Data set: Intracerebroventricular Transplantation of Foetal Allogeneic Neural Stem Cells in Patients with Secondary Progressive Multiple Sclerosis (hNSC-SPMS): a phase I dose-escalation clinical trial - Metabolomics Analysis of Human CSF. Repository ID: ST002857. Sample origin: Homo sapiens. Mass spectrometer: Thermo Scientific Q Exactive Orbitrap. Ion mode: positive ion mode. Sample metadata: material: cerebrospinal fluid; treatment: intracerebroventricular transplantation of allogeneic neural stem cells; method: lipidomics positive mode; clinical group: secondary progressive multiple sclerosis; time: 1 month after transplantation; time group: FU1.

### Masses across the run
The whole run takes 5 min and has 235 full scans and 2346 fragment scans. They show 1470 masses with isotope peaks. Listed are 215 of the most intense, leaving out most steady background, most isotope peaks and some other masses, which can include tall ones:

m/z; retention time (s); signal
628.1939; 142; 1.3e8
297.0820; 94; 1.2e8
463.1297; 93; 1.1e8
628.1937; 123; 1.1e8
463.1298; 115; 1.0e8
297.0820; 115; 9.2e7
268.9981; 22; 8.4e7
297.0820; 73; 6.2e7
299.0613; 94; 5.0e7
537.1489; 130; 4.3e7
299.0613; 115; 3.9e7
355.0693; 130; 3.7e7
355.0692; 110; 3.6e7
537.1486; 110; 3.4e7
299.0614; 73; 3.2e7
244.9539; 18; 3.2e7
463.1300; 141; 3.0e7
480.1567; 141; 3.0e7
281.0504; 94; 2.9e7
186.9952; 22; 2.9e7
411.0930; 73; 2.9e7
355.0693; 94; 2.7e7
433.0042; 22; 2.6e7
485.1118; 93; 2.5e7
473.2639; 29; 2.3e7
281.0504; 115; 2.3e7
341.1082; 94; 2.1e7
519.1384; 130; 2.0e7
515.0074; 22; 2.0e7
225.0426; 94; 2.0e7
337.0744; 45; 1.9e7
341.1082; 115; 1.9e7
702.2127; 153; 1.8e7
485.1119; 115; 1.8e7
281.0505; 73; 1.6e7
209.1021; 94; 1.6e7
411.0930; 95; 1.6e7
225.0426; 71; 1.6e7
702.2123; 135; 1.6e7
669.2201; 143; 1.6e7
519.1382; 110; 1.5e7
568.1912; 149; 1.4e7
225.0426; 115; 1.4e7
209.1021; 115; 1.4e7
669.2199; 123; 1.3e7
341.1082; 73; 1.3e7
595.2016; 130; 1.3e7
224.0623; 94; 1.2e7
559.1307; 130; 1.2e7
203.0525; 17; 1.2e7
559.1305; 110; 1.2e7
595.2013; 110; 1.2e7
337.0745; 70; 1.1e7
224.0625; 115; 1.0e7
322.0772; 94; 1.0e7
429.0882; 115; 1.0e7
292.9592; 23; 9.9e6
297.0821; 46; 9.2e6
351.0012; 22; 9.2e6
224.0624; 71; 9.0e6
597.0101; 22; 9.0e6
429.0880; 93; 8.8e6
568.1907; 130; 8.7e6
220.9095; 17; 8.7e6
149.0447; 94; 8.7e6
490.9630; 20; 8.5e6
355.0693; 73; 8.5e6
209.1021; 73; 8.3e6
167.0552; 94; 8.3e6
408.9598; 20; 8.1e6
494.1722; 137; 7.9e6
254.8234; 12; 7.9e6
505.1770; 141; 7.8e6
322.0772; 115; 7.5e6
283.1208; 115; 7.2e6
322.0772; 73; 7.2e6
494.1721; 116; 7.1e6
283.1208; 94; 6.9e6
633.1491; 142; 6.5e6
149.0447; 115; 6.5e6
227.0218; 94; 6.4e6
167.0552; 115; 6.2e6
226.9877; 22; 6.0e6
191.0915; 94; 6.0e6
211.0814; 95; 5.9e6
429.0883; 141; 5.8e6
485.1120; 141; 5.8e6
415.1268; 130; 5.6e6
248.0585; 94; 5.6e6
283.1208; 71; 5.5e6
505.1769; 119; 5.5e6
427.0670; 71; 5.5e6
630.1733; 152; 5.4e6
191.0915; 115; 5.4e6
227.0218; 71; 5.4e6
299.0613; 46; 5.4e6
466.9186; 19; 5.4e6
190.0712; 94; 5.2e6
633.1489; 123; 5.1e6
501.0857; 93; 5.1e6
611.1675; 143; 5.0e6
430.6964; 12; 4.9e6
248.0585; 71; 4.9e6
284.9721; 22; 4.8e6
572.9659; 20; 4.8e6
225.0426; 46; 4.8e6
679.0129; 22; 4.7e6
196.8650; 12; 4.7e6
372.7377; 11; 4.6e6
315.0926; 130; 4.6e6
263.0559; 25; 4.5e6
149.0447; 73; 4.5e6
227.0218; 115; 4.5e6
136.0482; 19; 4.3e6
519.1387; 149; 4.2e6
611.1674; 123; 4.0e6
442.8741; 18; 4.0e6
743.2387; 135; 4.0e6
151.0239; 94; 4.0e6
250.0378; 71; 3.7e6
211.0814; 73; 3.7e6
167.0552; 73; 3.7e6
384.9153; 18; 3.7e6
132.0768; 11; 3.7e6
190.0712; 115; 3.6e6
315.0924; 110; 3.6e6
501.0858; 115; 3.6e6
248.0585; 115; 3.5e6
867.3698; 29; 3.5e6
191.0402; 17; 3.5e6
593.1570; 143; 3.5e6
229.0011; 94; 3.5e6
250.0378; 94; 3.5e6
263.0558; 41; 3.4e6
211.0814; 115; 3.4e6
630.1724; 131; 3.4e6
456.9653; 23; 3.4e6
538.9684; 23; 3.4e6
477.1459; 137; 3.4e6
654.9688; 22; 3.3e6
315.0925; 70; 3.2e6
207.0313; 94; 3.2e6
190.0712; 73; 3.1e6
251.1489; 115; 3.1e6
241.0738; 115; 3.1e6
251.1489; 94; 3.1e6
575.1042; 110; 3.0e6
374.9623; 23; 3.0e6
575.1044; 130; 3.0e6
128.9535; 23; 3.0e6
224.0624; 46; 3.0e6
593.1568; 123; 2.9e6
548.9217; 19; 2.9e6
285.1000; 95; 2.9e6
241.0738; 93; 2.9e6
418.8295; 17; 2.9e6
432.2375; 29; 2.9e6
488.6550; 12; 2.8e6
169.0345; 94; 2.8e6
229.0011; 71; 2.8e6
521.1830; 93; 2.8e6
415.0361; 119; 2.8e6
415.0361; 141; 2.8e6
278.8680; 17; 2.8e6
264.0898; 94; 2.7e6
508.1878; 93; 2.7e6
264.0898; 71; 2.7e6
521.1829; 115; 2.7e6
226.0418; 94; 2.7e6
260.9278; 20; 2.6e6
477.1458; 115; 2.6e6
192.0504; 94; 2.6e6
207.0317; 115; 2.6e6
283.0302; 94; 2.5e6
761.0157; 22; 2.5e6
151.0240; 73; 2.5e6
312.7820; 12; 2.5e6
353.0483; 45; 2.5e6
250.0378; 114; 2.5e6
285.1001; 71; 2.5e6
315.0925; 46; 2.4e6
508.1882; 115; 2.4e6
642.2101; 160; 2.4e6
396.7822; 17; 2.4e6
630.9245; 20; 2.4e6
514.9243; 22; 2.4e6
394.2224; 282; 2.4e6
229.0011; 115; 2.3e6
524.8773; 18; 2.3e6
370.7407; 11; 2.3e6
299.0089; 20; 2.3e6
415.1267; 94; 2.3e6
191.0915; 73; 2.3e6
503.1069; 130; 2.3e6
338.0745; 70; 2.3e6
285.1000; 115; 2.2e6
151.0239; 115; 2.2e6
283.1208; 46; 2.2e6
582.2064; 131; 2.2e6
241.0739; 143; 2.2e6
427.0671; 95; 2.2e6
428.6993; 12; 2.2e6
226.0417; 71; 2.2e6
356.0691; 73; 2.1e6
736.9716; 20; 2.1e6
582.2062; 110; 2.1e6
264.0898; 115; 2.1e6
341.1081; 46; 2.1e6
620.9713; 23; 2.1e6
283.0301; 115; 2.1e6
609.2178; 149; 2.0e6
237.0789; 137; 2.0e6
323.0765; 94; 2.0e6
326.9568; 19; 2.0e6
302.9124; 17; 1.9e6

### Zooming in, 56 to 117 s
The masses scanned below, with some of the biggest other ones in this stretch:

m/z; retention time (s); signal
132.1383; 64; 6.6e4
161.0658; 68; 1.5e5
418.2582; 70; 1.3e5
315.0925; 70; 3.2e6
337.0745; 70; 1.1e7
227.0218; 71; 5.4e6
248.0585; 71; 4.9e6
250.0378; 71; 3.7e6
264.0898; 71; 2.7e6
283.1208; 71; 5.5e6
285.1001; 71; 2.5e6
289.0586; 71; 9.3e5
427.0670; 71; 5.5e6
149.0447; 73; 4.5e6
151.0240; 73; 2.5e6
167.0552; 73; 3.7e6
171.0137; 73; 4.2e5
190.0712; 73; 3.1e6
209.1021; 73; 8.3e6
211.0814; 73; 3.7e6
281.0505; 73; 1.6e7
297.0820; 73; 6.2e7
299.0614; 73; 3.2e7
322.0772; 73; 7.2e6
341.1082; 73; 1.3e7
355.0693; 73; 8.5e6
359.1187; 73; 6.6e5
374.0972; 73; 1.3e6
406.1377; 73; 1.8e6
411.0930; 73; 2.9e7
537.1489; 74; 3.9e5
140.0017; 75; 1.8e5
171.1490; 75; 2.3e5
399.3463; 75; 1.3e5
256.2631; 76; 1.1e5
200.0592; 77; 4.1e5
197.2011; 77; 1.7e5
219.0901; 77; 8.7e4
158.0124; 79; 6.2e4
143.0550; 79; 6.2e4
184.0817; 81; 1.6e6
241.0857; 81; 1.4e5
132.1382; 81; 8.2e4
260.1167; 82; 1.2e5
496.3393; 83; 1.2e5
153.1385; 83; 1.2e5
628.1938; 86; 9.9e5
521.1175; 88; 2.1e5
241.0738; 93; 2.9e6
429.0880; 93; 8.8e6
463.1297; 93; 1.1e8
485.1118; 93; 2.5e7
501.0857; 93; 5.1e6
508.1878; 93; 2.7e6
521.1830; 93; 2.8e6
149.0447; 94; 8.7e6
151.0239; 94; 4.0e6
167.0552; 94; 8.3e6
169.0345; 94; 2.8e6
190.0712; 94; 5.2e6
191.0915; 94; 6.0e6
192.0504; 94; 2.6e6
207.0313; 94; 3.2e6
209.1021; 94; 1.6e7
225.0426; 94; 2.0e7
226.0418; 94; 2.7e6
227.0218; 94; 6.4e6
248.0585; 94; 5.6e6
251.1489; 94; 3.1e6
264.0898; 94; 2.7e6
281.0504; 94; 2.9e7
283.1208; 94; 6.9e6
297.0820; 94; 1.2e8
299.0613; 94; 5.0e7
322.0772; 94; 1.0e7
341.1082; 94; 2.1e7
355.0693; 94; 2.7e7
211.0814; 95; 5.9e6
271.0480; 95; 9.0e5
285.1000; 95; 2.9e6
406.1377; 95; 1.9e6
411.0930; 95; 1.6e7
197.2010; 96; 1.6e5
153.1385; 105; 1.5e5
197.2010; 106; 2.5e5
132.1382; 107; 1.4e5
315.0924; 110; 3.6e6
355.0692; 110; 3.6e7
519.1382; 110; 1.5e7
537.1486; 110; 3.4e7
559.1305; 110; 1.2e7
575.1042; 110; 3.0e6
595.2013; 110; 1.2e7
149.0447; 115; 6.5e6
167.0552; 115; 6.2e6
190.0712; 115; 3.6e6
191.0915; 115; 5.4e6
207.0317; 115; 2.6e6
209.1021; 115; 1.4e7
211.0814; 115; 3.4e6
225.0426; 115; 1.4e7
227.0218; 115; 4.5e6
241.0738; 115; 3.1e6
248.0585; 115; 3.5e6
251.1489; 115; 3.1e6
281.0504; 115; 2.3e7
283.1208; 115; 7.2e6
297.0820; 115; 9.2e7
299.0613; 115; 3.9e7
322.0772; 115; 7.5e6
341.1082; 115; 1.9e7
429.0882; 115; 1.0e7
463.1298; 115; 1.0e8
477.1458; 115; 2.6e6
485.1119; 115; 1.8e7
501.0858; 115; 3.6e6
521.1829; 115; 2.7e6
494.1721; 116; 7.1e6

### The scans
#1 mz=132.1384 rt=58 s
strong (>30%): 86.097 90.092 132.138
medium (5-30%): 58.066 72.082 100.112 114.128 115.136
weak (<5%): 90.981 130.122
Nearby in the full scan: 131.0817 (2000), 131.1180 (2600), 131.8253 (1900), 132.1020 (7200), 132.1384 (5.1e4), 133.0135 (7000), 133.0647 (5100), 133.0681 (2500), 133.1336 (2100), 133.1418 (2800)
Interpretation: The ion is C7H18NO+. Confidence 1.00. Likely class: Organonitrogen compounds.
Annotated peaks:
  58.066 C3H8N+
  72.082 C4H10N+
  86.097 C5H12N+
  90.092 C4H12NO+
  100.112 C6H14N+
  114.128 C7H16N+
  132.138 precursor

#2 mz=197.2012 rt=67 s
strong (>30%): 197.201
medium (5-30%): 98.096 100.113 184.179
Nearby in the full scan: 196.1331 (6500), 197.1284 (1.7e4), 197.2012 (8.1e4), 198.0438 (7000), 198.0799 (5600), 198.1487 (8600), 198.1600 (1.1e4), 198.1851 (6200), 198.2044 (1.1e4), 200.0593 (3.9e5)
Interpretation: The ion is C12H25N2+. Confidence 0.98.
Annotated peaks:
  98.096 C6H12N+
  100.113 C6H14N+
  197.201 precursor

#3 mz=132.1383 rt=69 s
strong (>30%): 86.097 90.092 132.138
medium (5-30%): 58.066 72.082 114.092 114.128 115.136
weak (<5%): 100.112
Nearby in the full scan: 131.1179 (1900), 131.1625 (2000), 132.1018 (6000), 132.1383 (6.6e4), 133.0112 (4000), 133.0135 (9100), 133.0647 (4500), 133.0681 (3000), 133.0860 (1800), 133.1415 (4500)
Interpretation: The ion is C7H18NO+. Confidence 1.00. Likely class: Organonitrogen compounds.
Annotated peaks:
  58.066 C3H8N+
  72.082 C4H10N+
  86.097 C5H12N+
  90.092 C4H12NO+
  100.112 C6H14N+
  114.128 C7H16N+
  132.138 precursor

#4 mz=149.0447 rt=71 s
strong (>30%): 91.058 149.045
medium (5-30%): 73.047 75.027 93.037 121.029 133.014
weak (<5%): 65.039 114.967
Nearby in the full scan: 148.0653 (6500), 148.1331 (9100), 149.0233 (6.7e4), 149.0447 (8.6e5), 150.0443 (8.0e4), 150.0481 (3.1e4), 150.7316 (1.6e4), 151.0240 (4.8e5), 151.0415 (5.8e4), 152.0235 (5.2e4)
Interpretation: The ion is C5H9O5+. This ion alone may not settle the call.

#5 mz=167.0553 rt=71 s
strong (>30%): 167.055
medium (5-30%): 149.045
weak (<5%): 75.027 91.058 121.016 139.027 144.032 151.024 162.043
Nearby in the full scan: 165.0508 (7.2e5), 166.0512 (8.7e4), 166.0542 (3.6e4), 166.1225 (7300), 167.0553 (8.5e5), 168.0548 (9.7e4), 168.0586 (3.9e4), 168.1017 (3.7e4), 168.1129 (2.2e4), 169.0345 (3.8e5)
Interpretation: Tentatively Xylonic acid, O=C(O)C(O)C(O)C(O)CO (C5H10O6, [M+H]+). Confidence 0.70.
Annotated peaks:
  149.045 C5H9O5+
  151.024 C4H7O6+
  167.055 precursor
Chance of each structure for C5H10O6 [M+H]+:
  Xylonic acid, O=C(O)C(O)C(O)C(O)CO: 70%
  something else: 30%

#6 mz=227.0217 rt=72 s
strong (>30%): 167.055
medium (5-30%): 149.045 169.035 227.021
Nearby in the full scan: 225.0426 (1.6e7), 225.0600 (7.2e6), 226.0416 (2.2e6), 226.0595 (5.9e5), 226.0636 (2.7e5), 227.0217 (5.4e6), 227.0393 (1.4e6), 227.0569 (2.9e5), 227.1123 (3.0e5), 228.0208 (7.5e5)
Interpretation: Likely siloxane background ion. Confidence 0.95.

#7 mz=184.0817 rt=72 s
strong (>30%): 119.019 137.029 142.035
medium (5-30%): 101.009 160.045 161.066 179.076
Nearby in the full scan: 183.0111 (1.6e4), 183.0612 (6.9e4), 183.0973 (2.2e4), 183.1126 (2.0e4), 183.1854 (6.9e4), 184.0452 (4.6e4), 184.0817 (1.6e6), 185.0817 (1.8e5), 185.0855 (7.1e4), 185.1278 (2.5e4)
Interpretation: Probably not a sample metabolite as such: magnesium adduct ion, MgC7H14NO3+. Confidence 0.67.

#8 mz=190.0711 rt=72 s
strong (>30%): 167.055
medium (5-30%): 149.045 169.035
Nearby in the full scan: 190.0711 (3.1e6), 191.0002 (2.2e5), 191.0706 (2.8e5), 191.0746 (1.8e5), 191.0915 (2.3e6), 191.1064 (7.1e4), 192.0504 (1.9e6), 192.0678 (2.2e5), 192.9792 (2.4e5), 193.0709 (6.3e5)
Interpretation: Likely siloxane background ion. Confidence 0.95.

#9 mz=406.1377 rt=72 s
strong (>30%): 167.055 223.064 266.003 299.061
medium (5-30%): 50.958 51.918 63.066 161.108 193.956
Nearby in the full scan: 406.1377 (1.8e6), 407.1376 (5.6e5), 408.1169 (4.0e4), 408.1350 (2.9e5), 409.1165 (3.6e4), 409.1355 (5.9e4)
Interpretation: Likely siloxane background ion. This scan alone may not settle the call. Confidence 0.93.

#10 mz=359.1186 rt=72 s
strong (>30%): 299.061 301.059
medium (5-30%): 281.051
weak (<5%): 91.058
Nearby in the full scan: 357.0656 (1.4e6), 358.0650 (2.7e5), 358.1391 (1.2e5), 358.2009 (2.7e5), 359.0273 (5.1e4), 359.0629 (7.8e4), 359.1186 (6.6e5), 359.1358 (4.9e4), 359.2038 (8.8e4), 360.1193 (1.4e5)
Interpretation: Likely siloxane background ion. Confidence 0.95.

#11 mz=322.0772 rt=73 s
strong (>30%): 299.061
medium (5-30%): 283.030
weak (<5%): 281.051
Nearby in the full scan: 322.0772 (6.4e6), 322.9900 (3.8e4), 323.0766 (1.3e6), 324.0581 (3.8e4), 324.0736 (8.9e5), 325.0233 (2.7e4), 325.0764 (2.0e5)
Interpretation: Likely siloxane background ion. Confidence 0.95.

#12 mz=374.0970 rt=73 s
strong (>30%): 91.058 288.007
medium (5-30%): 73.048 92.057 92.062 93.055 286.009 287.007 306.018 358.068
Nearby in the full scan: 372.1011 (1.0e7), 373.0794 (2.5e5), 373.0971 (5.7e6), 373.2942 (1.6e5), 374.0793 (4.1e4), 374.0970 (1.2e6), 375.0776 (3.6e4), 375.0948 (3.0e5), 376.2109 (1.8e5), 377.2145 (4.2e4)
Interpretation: Tentative formulas, best first: C15H18F2N3O4S+, score 0.68. The first would be C15H17F2N3O4S as [M+H]+. If C15H18F2N3O4S+: assigned product ions: 358.068 C14H14F2N3O4S+, 286.009 C10H6F2N3O3S+, 93.055 C3H9O3+, 91.058 C4H11S+.

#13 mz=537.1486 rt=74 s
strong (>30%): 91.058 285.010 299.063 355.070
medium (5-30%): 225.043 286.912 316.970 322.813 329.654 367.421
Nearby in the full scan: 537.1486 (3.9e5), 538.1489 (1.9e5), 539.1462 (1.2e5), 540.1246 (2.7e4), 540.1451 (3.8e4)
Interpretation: Likely siloxane background ion. Confidence 0.95.

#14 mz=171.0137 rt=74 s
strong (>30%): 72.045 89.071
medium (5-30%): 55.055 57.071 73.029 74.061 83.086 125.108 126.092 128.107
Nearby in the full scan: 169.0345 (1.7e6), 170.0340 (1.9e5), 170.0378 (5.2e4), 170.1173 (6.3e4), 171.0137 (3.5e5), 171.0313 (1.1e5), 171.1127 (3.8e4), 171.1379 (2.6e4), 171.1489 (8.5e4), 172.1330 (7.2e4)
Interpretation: No confident match or formula.

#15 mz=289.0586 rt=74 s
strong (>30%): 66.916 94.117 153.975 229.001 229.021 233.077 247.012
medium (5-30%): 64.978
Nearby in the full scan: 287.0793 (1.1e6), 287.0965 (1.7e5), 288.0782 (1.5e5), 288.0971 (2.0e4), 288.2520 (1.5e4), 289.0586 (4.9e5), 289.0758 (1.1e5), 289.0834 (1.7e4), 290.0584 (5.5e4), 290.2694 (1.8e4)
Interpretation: Tentative composition C11H14ClN2O5+. This scan alone may not settle the call. Confidence 0.79.
Annotated peaks:
  64.978 CH2ClO+
  229.001 C8H6ClN2O4+
  247.012 C8H8ClN2O5+

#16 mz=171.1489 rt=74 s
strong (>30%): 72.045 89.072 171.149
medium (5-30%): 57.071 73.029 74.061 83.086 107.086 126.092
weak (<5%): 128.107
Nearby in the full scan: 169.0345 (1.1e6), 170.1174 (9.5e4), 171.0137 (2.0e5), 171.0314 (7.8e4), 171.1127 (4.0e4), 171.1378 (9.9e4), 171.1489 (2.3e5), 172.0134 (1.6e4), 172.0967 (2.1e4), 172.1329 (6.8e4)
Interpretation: Likely formula C9H18N2O ([M+H]+, ion C9H19N2O+). Confidence 0.95.
Annotated peaks:
  57.071 C4H9+
  72.045 C3H6NO+
  74.061 C3H8NO+
  83.086 C6H11+
  89.072 C3H9N2O+
  107.086 C8H11+
  126.092 C7H12NO+
  128.107 C7H14NO+
  171.149 precursor
Chance of each structure for C9H18N2O [M+H]+:
  3-Cyclohexyl-1,1-dimethylurea, CN(C)C(=O)NC1CCCCC1: 36%
  something else: 64%

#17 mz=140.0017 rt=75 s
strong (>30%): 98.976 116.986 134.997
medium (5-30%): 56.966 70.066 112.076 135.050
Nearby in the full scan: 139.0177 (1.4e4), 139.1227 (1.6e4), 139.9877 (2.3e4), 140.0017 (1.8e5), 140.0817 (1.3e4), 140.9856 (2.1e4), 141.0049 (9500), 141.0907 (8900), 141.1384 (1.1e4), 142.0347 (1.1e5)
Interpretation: Likely inorganic or metal-containing ion. Confidence 0.80.

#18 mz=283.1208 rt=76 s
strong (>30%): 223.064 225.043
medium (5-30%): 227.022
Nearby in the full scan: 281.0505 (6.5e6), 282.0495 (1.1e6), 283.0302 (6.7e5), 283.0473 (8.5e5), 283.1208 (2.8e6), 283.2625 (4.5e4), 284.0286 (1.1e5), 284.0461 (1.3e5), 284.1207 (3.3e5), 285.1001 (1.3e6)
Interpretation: Likely siloxane background ion. Confidence 0.95.

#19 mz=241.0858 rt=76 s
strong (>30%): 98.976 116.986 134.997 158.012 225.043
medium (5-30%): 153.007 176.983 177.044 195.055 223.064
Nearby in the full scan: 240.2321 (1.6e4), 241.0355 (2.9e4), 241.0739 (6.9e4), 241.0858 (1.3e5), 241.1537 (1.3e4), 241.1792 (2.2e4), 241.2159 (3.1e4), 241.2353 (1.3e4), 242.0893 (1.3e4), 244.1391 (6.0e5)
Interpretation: Probably not a sample metabolite as such: calcium adduct ion, CaC9H17N2O3+. Confidence 0.76. The spectrum may be mixed.

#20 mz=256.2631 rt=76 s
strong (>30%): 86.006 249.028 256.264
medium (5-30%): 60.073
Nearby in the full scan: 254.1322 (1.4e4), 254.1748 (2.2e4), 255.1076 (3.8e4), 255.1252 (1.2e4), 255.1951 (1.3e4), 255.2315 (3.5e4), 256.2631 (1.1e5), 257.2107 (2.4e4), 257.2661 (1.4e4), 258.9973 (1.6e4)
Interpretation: Tentative composition C16H34NO+.

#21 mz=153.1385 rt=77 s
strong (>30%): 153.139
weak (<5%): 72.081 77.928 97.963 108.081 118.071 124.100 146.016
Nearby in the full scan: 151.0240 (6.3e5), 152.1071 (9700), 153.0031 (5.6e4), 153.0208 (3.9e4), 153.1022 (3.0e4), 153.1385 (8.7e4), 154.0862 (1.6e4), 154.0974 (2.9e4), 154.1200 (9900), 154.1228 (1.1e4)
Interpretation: Tentative composition C9H17N2+. The spectrum may be mixed.

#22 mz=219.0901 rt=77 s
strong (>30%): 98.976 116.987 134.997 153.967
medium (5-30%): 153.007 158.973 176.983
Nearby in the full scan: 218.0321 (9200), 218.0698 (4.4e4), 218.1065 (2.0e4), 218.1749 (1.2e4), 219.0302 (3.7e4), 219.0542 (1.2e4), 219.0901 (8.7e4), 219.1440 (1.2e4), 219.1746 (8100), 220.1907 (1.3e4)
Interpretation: Probably not a sample metabolite as such: calcium adduct ion, CaC8H19O4+. Confidence 0.91.

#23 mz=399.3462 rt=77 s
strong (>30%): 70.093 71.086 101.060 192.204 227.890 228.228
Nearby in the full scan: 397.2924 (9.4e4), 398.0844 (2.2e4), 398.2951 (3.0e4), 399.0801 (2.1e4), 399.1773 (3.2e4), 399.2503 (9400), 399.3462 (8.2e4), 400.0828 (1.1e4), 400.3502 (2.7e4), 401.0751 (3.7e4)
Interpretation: Tentative composition C24H47O4+.

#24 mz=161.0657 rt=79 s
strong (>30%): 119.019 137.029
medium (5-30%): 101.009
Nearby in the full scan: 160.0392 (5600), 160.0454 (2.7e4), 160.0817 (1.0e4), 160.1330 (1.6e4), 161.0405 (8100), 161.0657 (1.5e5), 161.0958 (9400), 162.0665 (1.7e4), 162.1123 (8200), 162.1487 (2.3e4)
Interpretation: Probably not a sample metabolite as such: magnesium adduct ion, MgC5H13O4+. Confidence 0.81.

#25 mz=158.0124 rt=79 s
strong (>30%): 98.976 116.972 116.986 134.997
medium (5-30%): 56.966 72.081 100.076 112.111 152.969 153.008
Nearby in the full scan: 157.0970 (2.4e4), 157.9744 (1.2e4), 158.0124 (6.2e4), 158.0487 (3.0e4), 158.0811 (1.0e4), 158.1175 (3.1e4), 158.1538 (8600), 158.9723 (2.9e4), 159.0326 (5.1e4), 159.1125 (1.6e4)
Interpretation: Likely inorganic or metal-containing ion. Confidence 0.80. The spectrum may be mixed.

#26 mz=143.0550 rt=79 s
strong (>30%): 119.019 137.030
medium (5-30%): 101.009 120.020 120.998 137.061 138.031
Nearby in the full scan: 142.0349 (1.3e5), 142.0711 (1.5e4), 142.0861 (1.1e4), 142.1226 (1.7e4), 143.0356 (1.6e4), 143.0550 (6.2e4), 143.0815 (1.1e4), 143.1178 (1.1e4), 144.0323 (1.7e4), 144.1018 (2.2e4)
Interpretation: Probably not a sample metabolite as such: magnesium adduct ion, MgC5H11O3+. Confidence 0.75.

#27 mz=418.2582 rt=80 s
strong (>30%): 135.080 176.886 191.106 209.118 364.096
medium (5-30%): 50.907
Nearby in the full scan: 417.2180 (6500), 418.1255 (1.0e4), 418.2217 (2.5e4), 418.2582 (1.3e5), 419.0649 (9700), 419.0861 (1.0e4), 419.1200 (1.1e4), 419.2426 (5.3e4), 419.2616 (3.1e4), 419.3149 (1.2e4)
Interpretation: Tentative composition C24H36NO5+. Confidence 0.81. Likely class: Benzene and substituted derivatives.
Annotated peaks:
  135.080 C9H11O+
  191.106 C12H15O2+
  209.118 C12H17O3+
Chance of each structure for C24H32O5 [M+NH4]+:
  CC(C)OCC(O)COc1ccc(C(C)(C)c2ccc(OCC3CO3)cc2)cc1 (in silico): 14%
  something else: 86%

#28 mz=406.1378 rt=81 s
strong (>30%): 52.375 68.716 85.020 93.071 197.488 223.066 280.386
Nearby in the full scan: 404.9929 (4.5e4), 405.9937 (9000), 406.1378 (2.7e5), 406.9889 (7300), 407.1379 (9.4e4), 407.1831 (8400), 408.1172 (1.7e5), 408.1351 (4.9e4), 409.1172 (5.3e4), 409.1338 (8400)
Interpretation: Likely siloxane background ion. This scan alone may not settle the call. Confidence 0.93.

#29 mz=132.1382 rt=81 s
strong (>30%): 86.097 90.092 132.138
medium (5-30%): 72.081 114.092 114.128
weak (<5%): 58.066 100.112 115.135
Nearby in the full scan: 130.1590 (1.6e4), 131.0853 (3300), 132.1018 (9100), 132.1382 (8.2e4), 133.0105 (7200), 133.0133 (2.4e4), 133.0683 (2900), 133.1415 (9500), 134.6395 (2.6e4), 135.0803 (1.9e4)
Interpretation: The ion is C7H18NO+. Confidence 1.00. Likely class: Organonitrogen compounds.
Annotated peaks:
  58.066 C3H8N+
  72.081 C4H10N+
  86.097 C5H12N+
  90.092 C4H12NO+
  100.112 C6H14N+
  114.128 C7H16N+
  132.138 precursor

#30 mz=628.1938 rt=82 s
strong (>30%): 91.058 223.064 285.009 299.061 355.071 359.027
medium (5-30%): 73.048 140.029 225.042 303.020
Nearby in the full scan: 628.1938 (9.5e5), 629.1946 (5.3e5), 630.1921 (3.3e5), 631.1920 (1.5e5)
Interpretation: Likely siloxane background ion. Confidence 0.95.

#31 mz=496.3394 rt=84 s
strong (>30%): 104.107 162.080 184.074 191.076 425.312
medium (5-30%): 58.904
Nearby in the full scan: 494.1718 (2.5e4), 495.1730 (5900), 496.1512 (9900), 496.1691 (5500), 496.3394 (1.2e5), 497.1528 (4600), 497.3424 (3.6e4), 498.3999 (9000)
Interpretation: Level 3: LPC 16:0 | C24H50NO7P | [M+H]+.
Annotated peaks:
  104.107 C5H14NO+
  184.074 C5H15NO4P+

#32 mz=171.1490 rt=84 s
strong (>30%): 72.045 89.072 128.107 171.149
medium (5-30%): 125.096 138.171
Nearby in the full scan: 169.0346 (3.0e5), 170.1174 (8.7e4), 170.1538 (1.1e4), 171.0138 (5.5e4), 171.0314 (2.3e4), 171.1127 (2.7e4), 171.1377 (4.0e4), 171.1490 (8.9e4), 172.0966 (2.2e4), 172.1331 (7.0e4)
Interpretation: Likely formula C9H18N2O ([M+H]+, ion C9H19N2O+). Confidence 0.91.
Annotated peaks:
  72.045 C3H6NO+
  89.072 C3H9N2O+
  125.096 C8H13O+
  128.107 C7H14NO+
  171.149 precursor

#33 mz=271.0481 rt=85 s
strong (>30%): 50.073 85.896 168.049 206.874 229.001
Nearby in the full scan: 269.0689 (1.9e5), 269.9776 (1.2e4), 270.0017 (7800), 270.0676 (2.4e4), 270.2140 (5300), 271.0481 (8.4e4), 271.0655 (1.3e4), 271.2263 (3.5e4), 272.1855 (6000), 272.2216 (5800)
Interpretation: Tentative composition C11H12ClN2O4+. This ion alone may not settle the call. Some main peaks are unassigned, so the spectrum may be mixed.

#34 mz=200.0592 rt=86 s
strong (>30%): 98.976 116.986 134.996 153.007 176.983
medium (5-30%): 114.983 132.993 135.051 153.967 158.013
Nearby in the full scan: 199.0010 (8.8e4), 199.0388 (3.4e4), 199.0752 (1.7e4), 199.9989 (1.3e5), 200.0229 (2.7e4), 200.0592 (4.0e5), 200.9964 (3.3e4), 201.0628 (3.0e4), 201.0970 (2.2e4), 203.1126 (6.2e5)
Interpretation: Probably not a sample metabolite as such: calcium adduct ion, CaC8H13N2Na+. Confidence 0.68.

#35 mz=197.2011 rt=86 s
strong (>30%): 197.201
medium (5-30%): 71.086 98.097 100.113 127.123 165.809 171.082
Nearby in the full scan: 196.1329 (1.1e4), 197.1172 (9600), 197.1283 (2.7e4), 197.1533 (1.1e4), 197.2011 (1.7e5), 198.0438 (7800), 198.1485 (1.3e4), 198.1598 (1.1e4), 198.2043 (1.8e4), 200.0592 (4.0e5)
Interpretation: The ion is C12H25N2+. Confidence 0.99.
Annotated peaks:
  71.086 C5H11+
  98.097 C6H12N+
  100.113 C6H14N+
  127.123 C7H15N2+
  197.201 precursor

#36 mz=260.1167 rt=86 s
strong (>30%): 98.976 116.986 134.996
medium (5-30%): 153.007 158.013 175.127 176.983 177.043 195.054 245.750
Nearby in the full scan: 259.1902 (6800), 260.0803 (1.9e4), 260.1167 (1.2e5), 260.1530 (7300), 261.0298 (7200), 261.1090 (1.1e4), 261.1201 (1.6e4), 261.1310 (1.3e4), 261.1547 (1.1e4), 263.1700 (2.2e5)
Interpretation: Probably not a sample metabolite as such: calcium adduct ion, CaC10H22NO4+. Confidence 0.93.

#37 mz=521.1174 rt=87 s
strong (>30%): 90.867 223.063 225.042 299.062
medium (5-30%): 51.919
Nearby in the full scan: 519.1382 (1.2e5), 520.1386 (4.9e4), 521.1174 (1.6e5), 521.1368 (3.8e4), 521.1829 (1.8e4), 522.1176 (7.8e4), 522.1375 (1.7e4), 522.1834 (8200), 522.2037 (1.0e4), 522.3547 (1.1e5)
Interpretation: Likely siloxane background ion. This scan alone may not settle the call. Confidence 0.93.

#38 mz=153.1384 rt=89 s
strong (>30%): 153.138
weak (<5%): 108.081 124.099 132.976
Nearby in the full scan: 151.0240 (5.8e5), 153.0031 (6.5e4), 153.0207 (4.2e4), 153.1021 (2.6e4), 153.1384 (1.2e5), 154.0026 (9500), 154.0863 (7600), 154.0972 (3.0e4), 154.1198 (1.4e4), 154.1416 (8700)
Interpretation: The ion is C9H17N2+. Confidence 0.98.
Annotated peaks:
  108.081 C7H10N+
  153.138 precursor

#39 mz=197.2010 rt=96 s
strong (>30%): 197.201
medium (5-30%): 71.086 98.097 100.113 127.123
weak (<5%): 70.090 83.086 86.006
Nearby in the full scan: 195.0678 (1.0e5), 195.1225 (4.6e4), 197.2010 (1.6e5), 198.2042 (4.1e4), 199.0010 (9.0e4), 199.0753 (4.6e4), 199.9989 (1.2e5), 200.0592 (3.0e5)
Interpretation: The ion is C12H25N2+. Confidence 0.99.
Annotated peaks:
  71.086 C5H11+
  83.086 C6H11+
  98.097 C6H12N+
  100.113 C6H14N+
  127.123 C7H15N2+
  197.201 precursor

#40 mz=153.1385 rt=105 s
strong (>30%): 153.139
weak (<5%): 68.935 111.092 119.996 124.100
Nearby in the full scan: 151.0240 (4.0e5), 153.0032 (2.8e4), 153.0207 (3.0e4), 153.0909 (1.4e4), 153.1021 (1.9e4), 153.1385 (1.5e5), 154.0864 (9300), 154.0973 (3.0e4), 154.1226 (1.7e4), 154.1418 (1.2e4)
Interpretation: The ion is C9H17N2+. Confidence 0.97.
Annotated peaks:
  111.092 C6H11N2+
  153.139 precursor

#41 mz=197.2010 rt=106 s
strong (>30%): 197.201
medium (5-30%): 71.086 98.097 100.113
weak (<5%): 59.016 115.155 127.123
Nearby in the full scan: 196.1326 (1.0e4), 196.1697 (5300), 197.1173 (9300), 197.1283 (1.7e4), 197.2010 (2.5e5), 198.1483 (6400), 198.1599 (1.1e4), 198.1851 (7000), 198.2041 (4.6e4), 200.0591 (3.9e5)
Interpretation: The ion is C12H25N2+. Confidence 0.99.
Annotated peaks:
  71.086 C5H11+
  98.097 C6H12N+
  100.113 C6H14N+
  127.123 C7H15N2+
  197.201 precursor

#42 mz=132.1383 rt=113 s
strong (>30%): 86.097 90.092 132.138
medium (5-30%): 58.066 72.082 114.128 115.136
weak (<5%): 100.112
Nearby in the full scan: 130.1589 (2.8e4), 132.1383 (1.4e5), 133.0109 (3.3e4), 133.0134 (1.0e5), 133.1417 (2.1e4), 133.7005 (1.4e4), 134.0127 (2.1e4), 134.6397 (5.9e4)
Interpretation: The ion is C7H18NO+. Confidence 1.00. Likely class: Organonitrogen compounds.
Annotated peaks:
  58.066 C3H8N+
  72.082 C4H10N+
  86.097 C5H12N+
  90.092 C4H12NO+
  100.112 C6H14N+
  114.128 C7H16N+
  132.138 precursor

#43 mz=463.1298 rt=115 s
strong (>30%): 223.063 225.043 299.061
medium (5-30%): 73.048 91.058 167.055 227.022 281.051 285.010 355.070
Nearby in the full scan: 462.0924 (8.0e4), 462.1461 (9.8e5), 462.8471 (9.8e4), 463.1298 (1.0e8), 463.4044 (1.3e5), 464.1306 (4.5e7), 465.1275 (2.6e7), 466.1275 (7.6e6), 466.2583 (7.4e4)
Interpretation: Likely siloxane background ion. Confidence 0.90.

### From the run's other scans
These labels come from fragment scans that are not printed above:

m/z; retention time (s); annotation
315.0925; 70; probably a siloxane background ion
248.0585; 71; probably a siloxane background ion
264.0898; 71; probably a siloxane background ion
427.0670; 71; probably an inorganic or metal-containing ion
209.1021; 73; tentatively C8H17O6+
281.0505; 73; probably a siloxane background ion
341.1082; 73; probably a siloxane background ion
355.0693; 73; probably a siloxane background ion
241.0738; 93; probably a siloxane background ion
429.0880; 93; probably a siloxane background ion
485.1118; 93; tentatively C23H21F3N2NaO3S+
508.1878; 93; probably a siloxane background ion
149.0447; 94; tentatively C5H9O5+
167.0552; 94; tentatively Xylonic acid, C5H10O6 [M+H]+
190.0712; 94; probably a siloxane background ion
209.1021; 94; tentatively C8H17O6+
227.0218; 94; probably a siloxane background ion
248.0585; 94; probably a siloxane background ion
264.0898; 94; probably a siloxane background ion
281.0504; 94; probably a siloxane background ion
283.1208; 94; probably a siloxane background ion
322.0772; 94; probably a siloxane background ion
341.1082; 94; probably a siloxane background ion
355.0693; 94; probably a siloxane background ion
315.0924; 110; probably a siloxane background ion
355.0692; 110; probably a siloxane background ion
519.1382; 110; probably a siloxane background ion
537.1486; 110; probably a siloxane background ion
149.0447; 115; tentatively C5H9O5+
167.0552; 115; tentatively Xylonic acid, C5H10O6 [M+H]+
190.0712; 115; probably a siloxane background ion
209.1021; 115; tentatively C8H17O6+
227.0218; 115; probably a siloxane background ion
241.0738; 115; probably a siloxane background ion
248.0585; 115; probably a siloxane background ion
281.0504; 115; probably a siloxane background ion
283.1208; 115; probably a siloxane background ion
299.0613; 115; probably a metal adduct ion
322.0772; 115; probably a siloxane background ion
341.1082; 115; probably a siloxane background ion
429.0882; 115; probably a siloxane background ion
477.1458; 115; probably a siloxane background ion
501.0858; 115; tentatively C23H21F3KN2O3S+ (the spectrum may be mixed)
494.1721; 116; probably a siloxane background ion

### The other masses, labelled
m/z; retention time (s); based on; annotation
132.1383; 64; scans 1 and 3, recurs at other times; C7H18NO+ (perhaps background, or a peak's tail)
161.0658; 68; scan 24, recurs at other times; probably a magnesium adduct ion (perhaps background, or a peak's tail)
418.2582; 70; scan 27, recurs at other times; tentatively C24H36NO5+ (perhaps background, or a peak's tail)
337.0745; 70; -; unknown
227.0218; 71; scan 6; probably a siloxane background ion
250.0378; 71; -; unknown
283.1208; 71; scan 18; probably a siloxane background ion
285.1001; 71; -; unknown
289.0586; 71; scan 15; tentatively C11H14ClN2O5+
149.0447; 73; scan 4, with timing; C5H9O5+, probably an in-source fragment of the molecule that gives 167.0552 (tentatively Xylonic acid)
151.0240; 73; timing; probably an in-source fragment of the molecule that gives 167.0552 (tentatively Xylonic acid)
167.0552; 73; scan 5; tentatively Xylonic acid, C5H10O6 [M+H]+
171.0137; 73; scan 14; unknown
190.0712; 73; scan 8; probably a siloxane background ion
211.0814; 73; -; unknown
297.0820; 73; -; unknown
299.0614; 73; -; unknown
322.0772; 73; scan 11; probably a siloxane background ion
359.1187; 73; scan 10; probably a siloxane background ion
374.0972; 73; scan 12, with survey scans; probably an isotope peak of 371.1006
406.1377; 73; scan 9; probably a siloxane background ion
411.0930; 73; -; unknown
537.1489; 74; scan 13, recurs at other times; probably a siloxane background ion (perhaps background, or a peak's tail)
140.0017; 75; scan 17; probably an inorganic or metal-containing ion
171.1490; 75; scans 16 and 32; probably C9H18N2O [M+H]+
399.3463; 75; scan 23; tentatively C24H47O4+
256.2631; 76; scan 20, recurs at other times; tentatively C16H34NO+ (perhaps background, or a peak's tail)
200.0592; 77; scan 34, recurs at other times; probably a calcium adduct ion (perhaps background, or a peak's tail)
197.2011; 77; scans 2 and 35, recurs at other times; C12H25N2+ (perhaps background, or a peak's tail)
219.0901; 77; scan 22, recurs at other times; probably a calcium adduct ion (perhaps background, or a peak's tail)
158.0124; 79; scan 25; probably an inorganic or metal-containing ion
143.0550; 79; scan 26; probably a magnesium adduct ion
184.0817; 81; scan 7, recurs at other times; probably a magnesium adduct ion (perhaps background, or a peak's tail)
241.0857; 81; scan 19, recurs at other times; probably a calcium adduct ion (perhaps background, or a peak's tail)
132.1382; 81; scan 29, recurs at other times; C7H18NO+ (perhaps background, or a peak's tail)
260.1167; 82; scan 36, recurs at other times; probably a calcium adduct ion (perhaps background, or a peak's tail)
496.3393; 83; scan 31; LPC 16:0, C24H50NO7P [M+H]+
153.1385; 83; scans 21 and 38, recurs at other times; tentatively C9H17N2+ (the spectrum may be mixed) (perhaps background, or a peak's tail)
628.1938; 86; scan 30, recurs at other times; probably a siloxane background ion (perhaps background, or a peak's tail)
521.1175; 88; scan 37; probably a siloxane background ion
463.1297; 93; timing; probably [M+H]+ of the molecule that gives 485.1118 (tentatively C23H21F3N2O3S)
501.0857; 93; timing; probably [M+K]+ of the molecule that gives 485.1118 (tentatively C23H21F3N2O3S)
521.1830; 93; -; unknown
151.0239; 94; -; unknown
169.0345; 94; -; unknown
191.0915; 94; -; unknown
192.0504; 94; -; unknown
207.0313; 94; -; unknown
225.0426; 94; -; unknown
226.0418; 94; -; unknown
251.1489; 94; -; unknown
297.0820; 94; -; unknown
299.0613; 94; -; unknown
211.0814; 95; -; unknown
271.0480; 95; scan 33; tentatively C11H12ClN2O4+ (the spectrum may be mixed)
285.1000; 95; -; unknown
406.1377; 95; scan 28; probably a siloxane background ion
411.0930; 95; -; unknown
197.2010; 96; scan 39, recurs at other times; C12H25N2+ (perhaps background, or a peak's tail)
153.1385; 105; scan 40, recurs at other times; C9H17N2+ (perhaps background, or a peak's tail)
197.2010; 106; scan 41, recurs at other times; C12H25N2+ (perhaps background, or a peak's tail)
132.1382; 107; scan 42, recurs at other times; C7H18NO+ (perhaps background, or a peak's tail)
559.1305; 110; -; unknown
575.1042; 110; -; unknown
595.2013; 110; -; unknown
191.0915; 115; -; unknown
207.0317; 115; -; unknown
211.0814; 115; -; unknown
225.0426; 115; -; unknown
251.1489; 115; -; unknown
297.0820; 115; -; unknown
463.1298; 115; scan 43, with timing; probably [M+H]+ of the molecule that gives 501.0858 (tentatively C23H21F3N2O3S)
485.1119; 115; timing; probably [M+Na]+ of the molecule that gives 501.0858 (tentatively C23H21F3N2O3S)
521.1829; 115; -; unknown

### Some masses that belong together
- At 73 s, 3 masses probably come from one molecule, tentatively Xylonic acid (C5H10O6): 167.0552 [M+H]+, 149.0447 fragment and 151.0240 fragment.
- At 93 s, 3 masses probably come from one molecule, C23H21F3N2O3S: 485.1118 [M+Na]+, 463.1297 [M+H]+ and 501.0857 [M+K]+.
- At 115 s, 3 masses probably come from one molecule, C23H21F3N2O3S: 501.0858 [M+K]+, 463.1298 [M+H]+ and 485.1119 [M+Na]+.